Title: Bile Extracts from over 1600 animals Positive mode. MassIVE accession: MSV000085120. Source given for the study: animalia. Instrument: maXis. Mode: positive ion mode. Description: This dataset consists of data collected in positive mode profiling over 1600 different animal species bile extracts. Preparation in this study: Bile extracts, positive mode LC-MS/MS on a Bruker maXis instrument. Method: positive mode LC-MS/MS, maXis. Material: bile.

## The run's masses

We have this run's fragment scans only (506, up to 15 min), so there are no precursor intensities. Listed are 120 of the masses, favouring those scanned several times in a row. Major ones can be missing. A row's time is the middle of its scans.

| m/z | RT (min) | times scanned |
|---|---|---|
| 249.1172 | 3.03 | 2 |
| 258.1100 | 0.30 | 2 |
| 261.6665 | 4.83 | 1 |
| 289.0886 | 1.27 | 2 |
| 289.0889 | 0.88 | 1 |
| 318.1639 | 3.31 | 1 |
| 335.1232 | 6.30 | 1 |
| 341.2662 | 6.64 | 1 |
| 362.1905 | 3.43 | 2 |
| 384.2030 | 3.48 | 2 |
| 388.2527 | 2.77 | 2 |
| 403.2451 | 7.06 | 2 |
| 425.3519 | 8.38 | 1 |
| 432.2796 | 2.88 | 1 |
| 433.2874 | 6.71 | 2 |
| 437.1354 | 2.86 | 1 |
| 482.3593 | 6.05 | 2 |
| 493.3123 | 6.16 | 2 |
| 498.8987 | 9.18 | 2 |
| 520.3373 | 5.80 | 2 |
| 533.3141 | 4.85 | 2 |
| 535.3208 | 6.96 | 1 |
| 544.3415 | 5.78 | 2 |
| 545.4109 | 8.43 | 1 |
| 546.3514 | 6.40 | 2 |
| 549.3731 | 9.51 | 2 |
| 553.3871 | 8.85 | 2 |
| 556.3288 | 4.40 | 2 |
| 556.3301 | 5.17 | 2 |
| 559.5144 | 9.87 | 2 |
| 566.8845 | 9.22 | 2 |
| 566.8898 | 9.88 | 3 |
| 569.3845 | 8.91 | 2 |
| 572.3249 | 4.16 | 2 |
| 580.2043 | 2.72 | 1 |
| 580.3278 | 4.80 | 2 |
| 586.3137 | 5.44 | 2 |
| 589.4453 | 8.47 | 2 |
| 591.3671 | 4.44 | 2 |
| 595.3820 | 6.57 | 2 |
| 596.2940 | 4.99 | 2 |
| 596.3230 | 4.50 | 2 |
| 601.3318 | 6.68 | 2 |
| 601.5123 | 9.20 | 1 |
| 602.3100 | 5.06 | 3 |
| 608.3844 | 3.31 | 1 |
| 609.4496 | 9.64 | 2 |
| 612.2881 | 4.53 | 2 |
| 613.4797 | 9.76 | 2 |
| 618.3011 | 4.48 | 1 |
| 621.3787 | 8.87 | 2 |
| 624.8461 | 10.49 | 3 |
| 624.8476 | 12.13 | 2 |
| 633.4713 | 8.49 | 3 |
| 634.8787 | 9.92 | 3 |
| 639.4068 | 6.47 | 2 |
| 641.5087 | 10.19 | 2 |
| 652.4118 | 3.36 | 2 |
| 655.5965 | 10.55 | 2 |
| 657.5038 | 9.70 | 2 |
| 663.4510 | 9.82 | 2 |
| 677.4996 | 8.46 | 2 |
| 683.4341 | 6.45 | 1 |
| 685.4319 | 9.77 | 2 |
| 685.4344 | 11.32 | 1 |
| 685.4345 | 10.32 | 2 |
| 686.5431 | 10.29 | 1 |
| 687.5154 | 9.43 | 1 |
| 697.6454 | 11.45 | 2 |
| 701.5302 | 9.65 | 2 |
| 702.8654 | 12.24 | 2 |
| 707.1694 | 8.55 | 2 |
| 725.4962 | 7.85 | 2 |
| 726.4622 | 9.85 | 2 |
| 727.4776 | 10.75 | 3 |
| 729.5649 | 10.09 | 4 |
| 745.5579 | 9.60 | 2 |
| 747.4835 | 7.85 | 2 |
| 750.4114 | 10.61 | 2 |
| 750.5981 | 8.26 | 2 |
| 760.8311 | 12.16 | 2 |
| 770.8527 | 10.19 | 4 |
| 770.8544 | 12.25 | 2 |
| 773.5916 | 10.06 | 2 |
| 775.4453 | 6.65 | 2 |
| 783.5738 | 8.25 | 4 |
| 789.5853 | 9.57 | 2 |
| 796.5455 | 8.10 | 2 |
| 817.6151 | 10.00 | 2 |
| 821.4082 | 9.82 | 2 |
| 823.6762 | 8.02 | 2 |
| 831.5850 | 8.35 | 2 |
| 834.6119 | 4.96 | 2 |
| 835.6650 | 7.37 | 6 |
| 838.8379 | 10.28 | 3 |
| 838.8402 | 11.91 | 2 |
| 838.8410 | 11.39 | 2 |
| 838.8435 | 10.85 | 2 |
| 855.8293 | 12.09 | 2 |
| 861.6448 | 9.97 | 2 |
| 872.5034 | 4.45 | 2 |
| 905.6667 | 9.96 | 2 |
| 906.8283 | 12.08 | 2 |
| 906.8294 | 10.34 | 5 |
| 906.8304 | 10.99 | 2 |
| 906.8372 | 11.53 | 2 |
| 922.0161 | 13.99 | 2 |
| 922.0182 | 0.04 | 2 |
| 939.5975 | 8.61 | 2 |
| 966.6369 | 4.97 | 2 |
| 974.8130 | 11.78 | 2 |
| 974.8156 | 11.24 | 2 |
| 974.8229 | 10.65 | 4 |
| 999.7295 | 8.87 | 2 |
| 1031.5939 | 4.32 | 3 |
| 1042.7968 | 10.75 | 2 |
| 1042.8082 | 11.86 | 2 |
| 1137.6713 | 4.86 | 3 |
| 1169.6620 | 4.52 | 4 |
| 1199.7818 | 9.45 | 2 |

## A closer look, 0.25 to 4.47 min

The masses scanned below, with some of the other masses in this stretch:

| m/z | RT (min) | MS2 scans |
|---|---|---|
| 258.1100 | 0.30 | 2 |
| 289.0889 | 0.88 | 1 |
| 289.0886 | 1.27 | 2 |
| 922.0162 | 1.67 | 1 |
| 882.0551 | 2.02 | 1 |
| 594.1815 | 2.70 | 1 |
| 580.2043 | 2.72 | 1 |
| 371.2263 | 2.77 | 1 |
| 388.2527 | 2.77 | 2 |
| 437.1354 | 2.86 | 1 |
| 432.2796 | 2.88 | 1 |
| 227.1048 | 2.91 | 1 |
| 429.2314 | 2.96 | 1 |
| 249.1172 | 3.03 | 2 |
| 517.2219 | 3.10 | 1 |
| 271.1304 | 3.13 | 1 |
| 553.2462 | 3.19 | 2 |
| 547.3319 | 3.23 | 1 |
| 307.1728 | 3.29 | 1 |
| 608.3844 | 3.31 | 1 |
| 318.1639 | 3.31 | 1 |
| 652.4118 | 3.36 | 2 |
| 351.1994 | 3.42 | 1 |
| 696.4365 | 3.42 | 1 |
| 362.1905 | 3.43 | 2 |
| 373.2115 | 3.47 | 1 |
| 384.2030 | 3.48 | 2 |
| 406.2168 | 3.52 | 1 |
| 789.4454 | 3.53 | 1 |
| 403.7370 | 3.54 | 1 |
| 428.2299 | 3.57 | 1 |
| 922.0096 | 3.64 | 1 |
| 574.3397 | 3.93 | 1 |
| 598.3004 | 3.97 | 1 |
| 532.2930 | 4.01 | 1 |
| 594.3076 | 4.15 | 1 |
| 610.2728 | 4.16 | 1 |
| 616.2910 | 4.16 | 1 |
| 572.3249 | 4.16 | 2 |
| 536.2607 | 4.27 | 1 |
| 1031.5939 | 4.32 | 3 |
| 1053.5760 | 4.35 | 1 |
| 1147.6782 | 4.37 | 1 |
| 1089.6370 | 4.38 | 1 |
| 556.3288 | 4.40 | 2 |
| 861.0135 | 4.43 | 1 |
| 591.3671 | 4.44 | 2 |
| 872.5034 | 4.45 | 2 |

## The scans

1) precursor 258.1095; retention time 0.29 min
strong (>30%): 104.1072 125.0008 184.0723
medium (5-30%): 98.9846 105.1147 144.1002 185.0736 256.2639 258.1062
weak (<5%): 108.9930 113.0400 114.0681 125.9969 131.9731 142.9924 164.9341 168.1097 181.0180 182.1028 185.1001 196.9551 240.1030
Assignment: Composition C8H21NO6P+; not identified further. (p = 1.00). Class: Glycerophospholipids.
Peak formulas, by exact mass:
- 184.0723 C5H15NO4P+ (C3H6O2 lost)
- 125.0008 C2H6O4P+ (C6H15NO2 lost)
- 104.1072 C5H14NO+ (C3H7O5P lost)
- 98.9846 H4O4P+ (C8H17NO2 lost)

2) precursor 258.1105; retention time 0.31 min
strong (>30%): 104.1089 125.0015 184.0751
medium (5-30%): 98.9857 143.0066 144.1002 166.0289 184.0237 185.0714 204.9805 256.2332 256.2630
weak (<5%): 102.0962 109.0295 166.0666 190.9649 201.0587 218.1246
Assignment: Composition C8H21NO6P+; not identified further. This scan alone may not settle the call.

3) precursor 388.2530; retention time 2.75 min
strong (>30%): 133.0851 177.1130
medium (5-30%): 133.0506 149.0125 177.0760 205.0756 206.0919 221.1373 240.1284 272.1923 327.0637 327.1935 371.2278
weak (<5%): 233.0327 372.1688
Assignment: [M+NH4]+ of C16H34O9, probably Octaethylene glycol, OCCOCCOCCOCCOCCOCCOCCOCCO. (p = 0.88). Class: Organooxygen compounds.
Peak formulas, by exact mass:
- 371.2278 C16H35O9+ (NH3 lost)
- 177.1130 C8H17O4+ (*CCOCCOCCOCCO)
- 177.0760 C7H13O5+
- 133.0851 C6H13O3+ (*CCOCCOCCO)
- 133.0506 C5H9O4+
Chance of each structure for C16H34O9 [M+NH4]+:
- Octaethylene glycol, OCCOCCOCCOCCOCCOCCOCCOCCO (88%)
- something else (12%)

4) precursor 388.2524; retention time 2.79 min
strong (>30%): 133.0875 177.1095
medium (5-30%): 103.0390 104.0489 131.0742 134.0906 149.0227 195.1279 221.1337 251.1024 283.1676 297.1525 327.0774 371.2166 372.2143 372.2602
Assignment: Tentative composition C16H38NO9+.

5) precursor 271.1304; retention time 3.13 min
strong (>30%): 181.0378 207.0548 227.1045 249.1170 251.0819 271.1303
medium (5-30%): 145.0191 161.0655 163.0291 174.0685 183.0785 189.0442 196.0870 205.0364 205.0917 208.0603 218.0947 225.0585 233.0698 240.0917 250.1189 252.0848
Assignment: Probably not a sample metabolite as such: calcium adduct ion, CaC9H24N2O3Na+. (p = 0.55)

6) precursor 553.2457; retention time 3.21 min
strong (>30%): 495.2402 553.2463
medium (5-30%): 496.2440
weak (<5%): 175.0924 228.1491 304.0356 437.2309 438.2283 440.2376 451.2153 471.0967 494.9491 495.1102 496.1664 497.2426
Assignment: Tentative composition C26H42NaO9S+. This ion alone may not settle the call. (p = 0.53)

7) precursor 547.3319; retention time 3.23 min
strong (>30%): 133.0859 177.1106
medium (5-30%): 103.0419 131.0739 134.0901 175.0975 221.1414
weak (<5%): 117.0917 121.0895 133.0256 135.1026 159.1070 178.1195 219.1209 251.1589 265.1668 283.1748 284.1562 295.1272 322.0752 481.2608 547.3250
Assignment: Tentatively dodecaethylene glycol, OCCOCCOCCOCCOCCOCCOCCOCCOCCOCCOCCOCCO (C24H50O13, [M+H]+). (p = 0.59). Class: Organooxygen compounds.
Peak formulas, by exact mass:
- 547.3250 precursor
- 177.1106 C8H17O4+
- 175.0975 C8H15O4+
- 133.0859 C6H13O3+
Chance of each structure for C24H50O13 [M+H]+:
- dodecaethylene glycol, OCCOCCOCCOCCOCCOCCOCCOCCOCCOCCOCCOCCO (59%)
- something else (41%)

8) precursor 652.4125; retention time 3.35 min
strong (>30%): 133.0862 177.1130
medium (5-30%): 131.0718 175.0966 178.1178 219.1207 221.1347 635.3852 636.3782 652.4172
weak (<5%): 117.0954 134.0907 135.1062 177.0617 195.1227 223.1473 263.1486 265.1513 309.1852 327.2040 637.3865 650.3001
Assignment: Tentatively HO-PEG14-OH, OCCOCCOCCOCCOCCOCCOCCOCCOCCOCCOCCOCCOCCOCCO (C28H58O15, [M+NH4]+). (p = 0.51). Class: Organooxygen compounds.
Peak formulas, by exact mass:
- 652.4172 precursor
- 636.3782 C27H58NO15+ (CH4 lost)
- 635.3852 C28H59O15+ (NH3 lost)
- 263.1486 C12H23O6+
- 219.1207 C10H19O5+
- 177.1130 C8H17O4+
- 175.0966 C8H15O4+
- 133.0862 C6H13O3+
Chance of each structure for C28H58O15 [M+NH4]+:
- HO-PEG14-OH, OCCOCCOCCOCCOCCOCCOCCOCCOCCOCCOCCOCCOCCOCCO (51%)
- something else (49%)

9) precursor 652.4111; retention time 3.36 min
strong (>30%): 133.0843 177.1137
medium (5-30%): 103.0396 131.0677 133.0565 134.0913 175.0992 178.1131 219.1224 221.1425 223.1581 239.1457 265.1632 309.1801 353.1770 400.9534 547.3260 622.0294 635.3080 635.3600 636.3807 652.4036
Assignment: Composition C28H62NO15+; not identified further. Much of the strong signal is not assigned to this ion.

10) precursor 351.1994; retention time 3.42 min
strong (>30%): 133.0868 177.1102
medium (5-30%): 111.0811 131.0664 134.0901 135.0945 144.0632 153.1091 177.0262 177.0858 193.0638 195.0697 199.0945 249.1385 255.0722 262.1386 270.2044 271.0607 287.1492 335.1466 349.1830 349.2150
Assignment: Tentative composition C16H31O8+. Much of the strong signal is not assigned to this ion.

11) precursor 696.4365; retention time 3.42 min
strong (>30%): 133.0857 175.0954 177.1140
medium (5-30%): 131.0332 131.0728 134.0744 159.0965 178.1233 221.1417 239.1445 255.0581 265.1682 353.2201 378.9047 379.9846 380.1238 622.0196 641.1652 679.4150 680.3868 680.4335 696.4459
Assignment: Tentative composition C30H66NO16+. (p = 0.83). Class: Organooxygen compounds.
Peak formulas, by exact mass:
- 679.4150 C30H63O16+ (NH3 lost)
- 239.1445 C17H19O+
- 178.1233 C11H16NO+
- 175.0954 C8H15O4+
- 133.0857 C6H13O3+
- 131.0332 C5H7O4+

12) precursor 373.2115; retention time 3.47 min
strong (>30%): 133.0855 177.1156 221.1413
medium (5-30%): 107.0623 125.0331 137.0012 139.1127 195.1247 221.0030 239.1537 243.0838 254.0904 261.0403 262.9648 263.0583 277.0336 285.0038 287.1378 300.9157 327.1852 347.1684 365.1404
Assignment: Tentative composition C21H29N2O4+. (p = 0.66).
Peak formulas, by exact mass:
- 287.1378 C16H19N2O3+ (C5H10O lost)
- 239.1537 C16H19N2+ (C5H10O4 lost)
- 139.1127 C9H15O+
- 125.0331 C5H5N2O2+

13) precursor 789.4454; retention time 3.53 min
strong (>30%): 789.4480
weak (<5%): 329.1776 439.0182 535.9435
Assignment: Tentative composition C34H70NaO18+. This ion alone may not settle the call.

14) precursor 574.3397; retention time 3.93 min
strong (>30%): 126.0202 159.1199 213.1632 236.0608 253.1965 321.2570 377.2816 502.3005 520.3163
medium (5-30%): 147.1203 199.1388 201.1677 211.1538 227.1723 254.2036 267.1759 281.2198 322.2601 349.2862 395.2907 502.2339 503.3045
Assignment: Likely CC(CCC(O)C(C)C(=O)NCCS(=O)(=O)O)C1CCC2C3C(O)CC4CC(O)CCC4(C)C3CC(O)C12C or a close isomer (C29H51NO8S, [M+H]+). (p = 0.84). Class: Steroids and steroid derivatives.
Peak formulas, by exact mass:
- 502.3005 C29H44NO4S+
- 395.2907 C27H39O2+
- 377.2816 C27H37O+
- 349.2862 C26H37+
- 322.2601 C16H36NO5+
- 213.1632 C16H21+
- 201.1677 C12H25S+
- 159.1199 C9H19S+
- 147.1203 C8H19S+
Chance of each structure for C29H51NO8S [M+H]+:
- CC(CCC(O)C(C)C(=O)NCCS(=O)(=O)O)C1CCC2C3C(O)CC4CC(O)CCC4(C)C3CC(O)C12C (26%)
- something else (74%)

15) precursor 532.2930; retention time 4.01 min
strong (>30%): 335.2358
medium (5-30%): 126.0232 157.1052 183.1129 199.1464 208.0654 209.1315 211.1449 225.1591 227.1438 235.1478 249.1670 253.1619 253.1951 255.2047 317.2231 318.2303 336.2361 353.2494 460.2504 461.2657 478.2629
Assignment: C26H46NO8S+; most likely C26H45NO8S as [M+H]+. No structure assigned. (p = 0.95). Class: Steroids and steroid derivatives.
Peak formulas, by exact mass:
- 478.2629 C26H40NO5S+ (3 H2O lost)
- 460.2504 C26H38NO4S+
- 335.2358 C24H31O+
- 253.1951 C19H25+
- 253.1619 C15H25OS+
- 249.1670 C16H25S+
- 235.1478 C18H19+
- 227.1438 C16H19O+
- 209.1315 C16H17+
- 199.1464 C15H19+
- 157.1052 C9H17S+
Chance of each structure for C26H45NO8S [M+H]+:
- CC(CCC(=O)NCCS(=O)(=O)O)C1CCC2(O)C3C(O)CC4CC(O)CC(O)C4(C)C3CCC12C (4%)
- CC(CCC(=O)NCCS(=O)(=O)O)C1CCC2C3C(O)C(O)C4CC(O)CCC4(C)C3CC(O)C12C (in silico) (3%)
- CC(CCC(=O)NCCS(=O)(=O)O)C1CCC2C3C(O)CC4CC(O)CC(O)C4(C)C3CC(O)C12C (in silico) (3%)
- something else (90%)

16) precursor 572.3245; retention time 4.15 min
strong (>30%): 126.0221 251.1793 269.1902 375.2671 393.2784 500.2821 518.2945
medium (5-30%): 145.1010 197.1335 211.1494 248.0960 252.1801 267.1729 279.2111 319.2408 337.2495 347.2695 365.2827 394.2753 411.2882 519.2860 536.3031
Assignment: Composition C29H50NO8S+; not identified further. (p = 0.99). Class: Steroids and steroid derivatives.
Peak formulas, by exact mass:
- 536.3031 C29H46NO6S+ (2 H2O lost)
- 518.2945 C29H44NO5S+ (3 H2O lost)
- 500.2821 C29H42NO4S+
- 411.2882 C27H39O3+
- 375.2671 C27H35O+
- 365.2827 C26H37O+
- 279.2111 C21H27+
- 269.1902 C19H25O+
- 267.1729 C19H23O+
- 251.1793 C19H23+
- 248.0960 C10H18NO4S+
- 211.1494 C16H19+
- 197.1335 C15H17+
- 145.1010 C11H13+
- 126.0221 C2H8NO3S+

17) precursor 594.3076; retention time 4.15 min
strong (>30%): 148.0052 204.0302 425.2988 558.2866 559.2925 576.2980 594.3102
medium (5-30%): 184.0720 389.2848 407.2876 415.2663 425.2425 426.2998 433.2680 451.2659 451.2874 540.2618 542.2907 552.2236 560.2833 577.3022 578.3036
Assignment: C29H49NNaO8S+; most likely C29H49NO8S as [M+Na]+. No structure assigned. (p = 0.88). Class: Steroids and steroid derivatives.
Peak formulas, by exact mass:
- 594.3102 precursor
- 576.2980 C29H47NNaO7S+ (H2O lost)
- 148.0052 C4H6NO3S+

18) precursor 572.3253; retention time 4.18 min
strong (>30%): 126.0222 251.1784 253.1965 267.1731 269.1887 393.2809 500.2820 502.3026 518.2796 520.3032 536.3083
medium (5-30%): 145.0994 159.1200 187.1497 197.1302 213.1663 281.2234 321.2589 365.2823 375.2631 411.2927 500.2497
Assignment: Appears at about the same time as scan 17, and the two masses fit one molecule, C29H49NO8S, as [M+Na]+ there and [M+H]+ here. The ion is then C29H50NO8S+.
Peak formulas, by exact mass:
- 518.2796 C25H44NO8S+ (C4H6 lost)
- 500.2820 C29H42NO4S+
- 365.2823 C26H37O+
- 321.2589 C21H37S+
- 269.1887 C19H25O+
- 267.1731 C19H23O+
- 251.1784 C19H23+
- 213.1663 C13H25S+
- 187.1497 C11H23S+
- 159.1200 C9H19S+
- 126.0222 C2H8NO3S+

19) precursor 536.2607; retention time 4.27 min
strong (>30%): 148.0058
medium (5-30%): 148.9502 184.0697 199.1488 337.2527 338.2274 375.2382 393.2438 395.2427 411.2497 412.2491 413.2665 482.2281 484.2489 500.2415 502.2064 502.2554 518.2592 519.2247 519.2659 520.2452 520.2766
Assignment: Tentative composition C26H43NNaO7S+. This scan alone may not settle the call. (p = 0.82).
Peak formulas, by exact mass:
- 411.2497 C24H36NaO4+ (C2H7NO3S lost)
- 375.2382 C19H35O7+ (C7H8NNaS lost)
- 199.1488 C15H19+
- 148.9502 CH2NaO5S+
- 148.0058 C4H6NO3S+

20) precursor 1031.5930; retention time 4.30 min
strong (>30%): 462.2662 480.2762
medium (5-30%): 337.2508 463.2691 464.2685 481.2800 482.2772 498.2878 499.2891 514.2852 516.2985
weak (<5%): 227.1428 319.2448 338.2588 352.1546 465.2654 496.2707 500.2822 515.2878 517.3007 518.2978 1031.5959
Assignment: Composition C52H91N2O14S2+; not identified further. (p = 1.00) Class: Steroids and steroid derivatives.

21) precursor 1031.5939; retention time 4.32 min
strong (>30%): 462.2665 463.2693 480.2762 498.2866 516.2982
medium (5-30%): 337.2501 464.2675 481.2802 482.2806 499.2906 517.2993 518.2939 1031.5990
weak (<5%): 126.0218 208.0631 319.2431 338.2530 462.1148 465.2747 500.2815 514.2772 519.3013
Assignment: Composition C52H91N2O14S2+; not identified further. (p = 1.00) Class: Steroids and steroid derivatives.

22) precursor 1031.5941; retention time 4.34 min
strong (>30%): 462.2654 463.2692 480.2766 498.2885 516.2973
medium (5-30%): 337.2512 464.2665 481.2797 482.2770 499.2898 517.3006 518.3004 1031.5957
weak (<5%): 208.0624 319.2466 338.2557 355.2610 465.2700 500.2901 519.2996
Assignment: Composition C52H91N2O14S2+; not identified further. (p = 1.00) Class: Steroids and steroid derivatives.

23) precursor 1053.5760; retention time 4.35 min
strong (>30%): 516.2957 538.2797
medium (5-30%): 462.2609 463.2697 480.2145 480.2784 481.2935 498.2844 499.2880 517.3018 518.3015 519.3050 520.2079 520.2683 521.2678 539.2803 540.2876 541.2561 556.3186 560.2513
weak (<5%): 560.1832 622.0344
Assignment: Composition C52H90N2NaO14S2+; not identified further.

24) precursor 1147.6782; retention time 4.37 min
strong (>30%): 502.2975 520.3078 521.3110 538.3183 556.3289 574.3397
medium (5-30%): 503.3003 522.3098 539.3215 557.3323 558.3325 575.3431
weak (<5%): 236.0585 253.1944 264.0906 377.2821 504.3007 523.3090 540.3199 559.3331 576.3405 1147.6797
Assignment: Composition C58H103N2O16S2+; not identified further. Much of the strong signal is not assigned to this ion.

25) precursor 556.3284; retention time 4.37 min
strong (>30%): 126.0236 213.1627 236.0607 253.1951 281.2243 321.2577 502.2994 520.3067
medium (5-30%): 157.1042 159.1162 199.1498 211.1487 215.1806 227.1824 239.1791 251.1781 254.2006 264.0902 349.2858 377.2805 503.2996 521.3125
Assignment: Composition C29H50NO7S+; not identified further. (p = 1.00). Class: Steroids and steroid derivatives.
Peak formulas, by exact mass:
- 520.3067 C29H46NO5S+ (2 H2O lost)
- 503.2996 C26H47O7S+ (C3H3N lost)
- 502.2994 C29H44NO4S+ (3 H2O lost)
- 377.2805 C27H37O+
- 349.2858 C26H37+
- 281.2243 C21H29+
- 264.0902 C10H18NO5S+
- 253.1951 C19H25+
- 251.1781 C19H23+
- 239.1791 C18H23+
- 227.1824 C14H27S+
- 215.1806 C16H23+
- 213.1627 C16H21+
- 211.1487 C16H19+
- 199.1498 C12H23S+
- 159.1162 C12H15+
- 157.1042 C9H17S+

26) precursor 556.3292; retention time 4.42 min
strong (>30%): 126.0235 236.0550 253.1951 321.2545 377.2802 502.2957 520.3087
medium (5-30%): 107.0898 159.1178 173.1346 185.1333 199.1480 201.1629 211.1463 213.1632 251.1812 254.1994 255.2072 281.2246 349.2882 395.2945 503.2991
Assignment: Composition C29H50NO7S+; not identified further. (p = 1.00). Class: Steroids and steroid derivatives.
Peak formulas, by exact mass:
- 520.3087 C29H46NO5S+ (2 H2O lost)
- 502.2957 C29H44NO4S+ (3 H2O lost)
- 377.2802 C27H37O+
- 349.2882 C26H37+
- 281.2246 C21H29+
- 253.1951 C19H25+
- 251.1812 C16H27S+
- 236.0550 C11H10NO5+
- 213.1632 C16H21+
- 211.1463 C16H19+
- 201.1629 C15H21+
- 199.1480 C15H19+
- 185.1333 C14H17+
- 173.1346 C10H21S+
- 159.1178 C12H15+

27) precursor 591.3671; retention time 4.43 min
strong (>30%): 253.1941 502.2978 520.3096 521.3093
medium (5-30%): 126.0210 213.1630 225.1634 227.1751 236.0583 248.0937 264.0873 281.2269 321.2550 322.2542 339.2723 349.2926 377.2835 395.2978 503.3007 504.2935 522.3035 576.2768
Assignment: Tentatively CC(CCC(O)C(C)C(=O)NCCS(=O)(=O)O)C1CCC2C3C(O)CC4CC(O)CCC4(C)C3CC(O)C12C (C29H51NO8S, [M+NH4]+). (p = 0.58). Class: Steroids and steroid derivatives.
Peak formulas, by exact mass:
- 521.3093 C26H49O8S+ (C3H6N2 lost)
- 520.3096 C29H46NO5S+
- 502.2978 C29H44NO4S+
- 339.2723 C21H39OS+
- 281.2269 C21H29+
- 264.0873 C13H14NO5+
- 253.1941 C19H25+
- 248.0937 C10H18NO4S+
- 236.0583 C8H14NO5S+
- 227.1751 C12H23N2O2+
- 225.1634 C17H21+
- 213.1630 C16H21+
Chance of each structure for C29H51NO8S [M+NH4]+:
- CC(CCC(O)C(C)C(=O)NCCS(=O)(=O)O)C1CCC2C3C(O)CC4CC(O)CCC4(C)C3CC(O)C12C (58%)
- something else (42%)

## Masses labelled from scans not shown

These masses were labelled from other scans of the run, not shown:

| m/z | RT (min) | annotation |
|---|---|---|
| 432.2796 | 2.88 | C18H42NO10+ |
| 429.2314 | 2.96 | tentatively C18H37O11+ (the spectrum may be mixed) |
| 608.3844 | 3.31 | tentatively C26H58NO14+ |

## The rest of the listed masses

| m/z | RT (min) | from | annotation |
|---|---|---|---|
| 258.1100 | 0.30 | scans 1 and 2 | C8H21NO6P+ |
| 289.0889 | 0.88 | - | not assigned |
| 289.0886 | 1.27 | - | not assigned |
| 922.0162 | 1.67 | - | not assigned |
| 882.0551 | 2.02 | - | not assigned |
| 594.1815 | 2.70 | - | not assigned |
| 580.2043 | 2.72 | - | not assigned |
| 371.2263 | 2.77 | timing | probably [M+H]+ of the molecule that gives 388.2527 (likely Octaethylene glycol), usually a lab contaminant |
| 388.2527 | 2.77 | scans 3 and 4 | likely Octaethylene glycol, C16H34O9 [M+NH4]+, usually a lab contaminant |
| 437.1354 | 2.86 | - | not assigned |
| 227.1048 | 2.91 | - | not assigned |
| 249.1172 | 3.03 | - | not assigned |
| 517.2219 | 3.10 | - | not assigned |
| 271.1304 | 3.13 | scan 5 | probably a calcium adduct ion |
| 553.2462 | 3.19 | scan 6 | tentatively C26H42NaO9S+ |
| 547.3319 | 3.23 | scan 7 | tentatively dodecaethylene glycol, C24H50O13 [M+H]+, usually a lab contaminant |
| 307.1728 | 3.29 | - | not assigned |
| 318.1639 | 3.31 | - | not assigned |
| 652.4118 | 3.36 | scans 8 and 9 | tentatively HO-PEG14-OH, C28H58O15 [M+NH4]+, usually a lab contaminant |
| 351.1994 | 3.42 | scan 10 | tentatively C16H31O8+ (the spectrum may be mixed) |
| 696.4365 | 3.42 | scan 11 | tentatively C30H66NO16+ |
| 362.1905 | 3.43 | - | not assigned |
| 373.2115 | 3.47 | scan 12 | tentatively C21H29N2O4+ |
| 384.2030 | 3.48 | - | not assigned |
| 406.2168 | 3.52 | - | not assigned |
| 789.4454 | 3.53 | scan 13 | tentatively C34H70NaO18+ |
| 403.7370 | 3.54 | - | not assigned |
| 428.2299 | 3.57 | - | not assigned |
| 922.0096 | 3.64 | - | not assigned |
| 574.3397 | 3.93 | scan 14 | likely CC(CCC(O)C(C)C(=O)NCCS(=O)(=O)O)C1CCC2C3C(O)CC4CC(O)CCC4(C)C3CC(O)C12C or an isomer, C29H51NO8S [M+H]+ |
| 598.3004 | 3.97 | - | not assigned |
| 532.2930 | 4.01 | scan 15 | probably C26H45NO8S [M+H]+ |
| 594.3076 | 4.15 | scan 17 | probably C29H49NO8S [M+Na]+ |
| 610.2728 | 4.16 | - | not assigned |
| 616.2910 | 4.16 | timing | probably [M+2Na-H]+ of the molecule that gives 594.3076 (C29H49NO8S) |
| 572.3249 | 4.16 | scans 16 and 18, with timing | probably [M+H]+ of the molecule that gives 594.3076 (C29H49NO8S) |
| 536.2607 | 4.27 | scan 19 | tentatively C26H43NNaO7S+ |
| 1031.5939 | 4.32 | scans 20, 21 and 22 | C52H91N2O14S2+ |
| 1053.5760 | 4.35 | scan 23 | probably C52H90N2NaO14S2+ |
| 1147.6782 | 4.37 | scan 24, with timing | probably [2M+H]+ of the molecule that gives 591.3671 (C29H51NO8S) |
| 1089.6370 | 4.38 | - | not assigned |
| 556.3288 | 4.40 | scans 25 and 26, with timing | probably [M+H-H2O]+ of the molecule that gives 591.3671 (C29H51NO8S) |
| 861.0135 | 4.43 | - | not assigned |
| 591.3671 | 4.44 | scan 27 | tentatively CC(CCC(O)C(C)C(=O)NCCS(=O)(=O)O)C1CCC2C3C(O)CC4CC(O)CCC4(C)C3CC(O)C12C, C29H51NO8S [M+NH4]+ |
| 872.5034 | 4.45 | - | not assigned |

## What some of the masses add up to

- At 2.77 min, 2 masses probably come from one molecule, likely Octaethylene glycol (C16H34O9), usually a lab contaminant: 388.2527 [M+NH4]+ and 371.2263 [M+H]+.
- At 4.15 min, 3 masses probably come from one molecule, C29H49NO8S: 594.3076 [M+Na]+, 572.3249 [M+H]+ and 616.2910 [M+2Na-H]+.
- At 4.44 min, 3 masses probably come from one molecule, tentatively CC(CCC(O)C(C)C(=O)NCCS(=O)(=O)O)C1CCC2C3C(O)CC4CC(O)CCC4(C)C3CC(O)C12C (C29H51NO8S): 591.3671 [M+NH4]+, 556.3288 [M+H-H2O]+ and 1147.6782 [2M+H]+.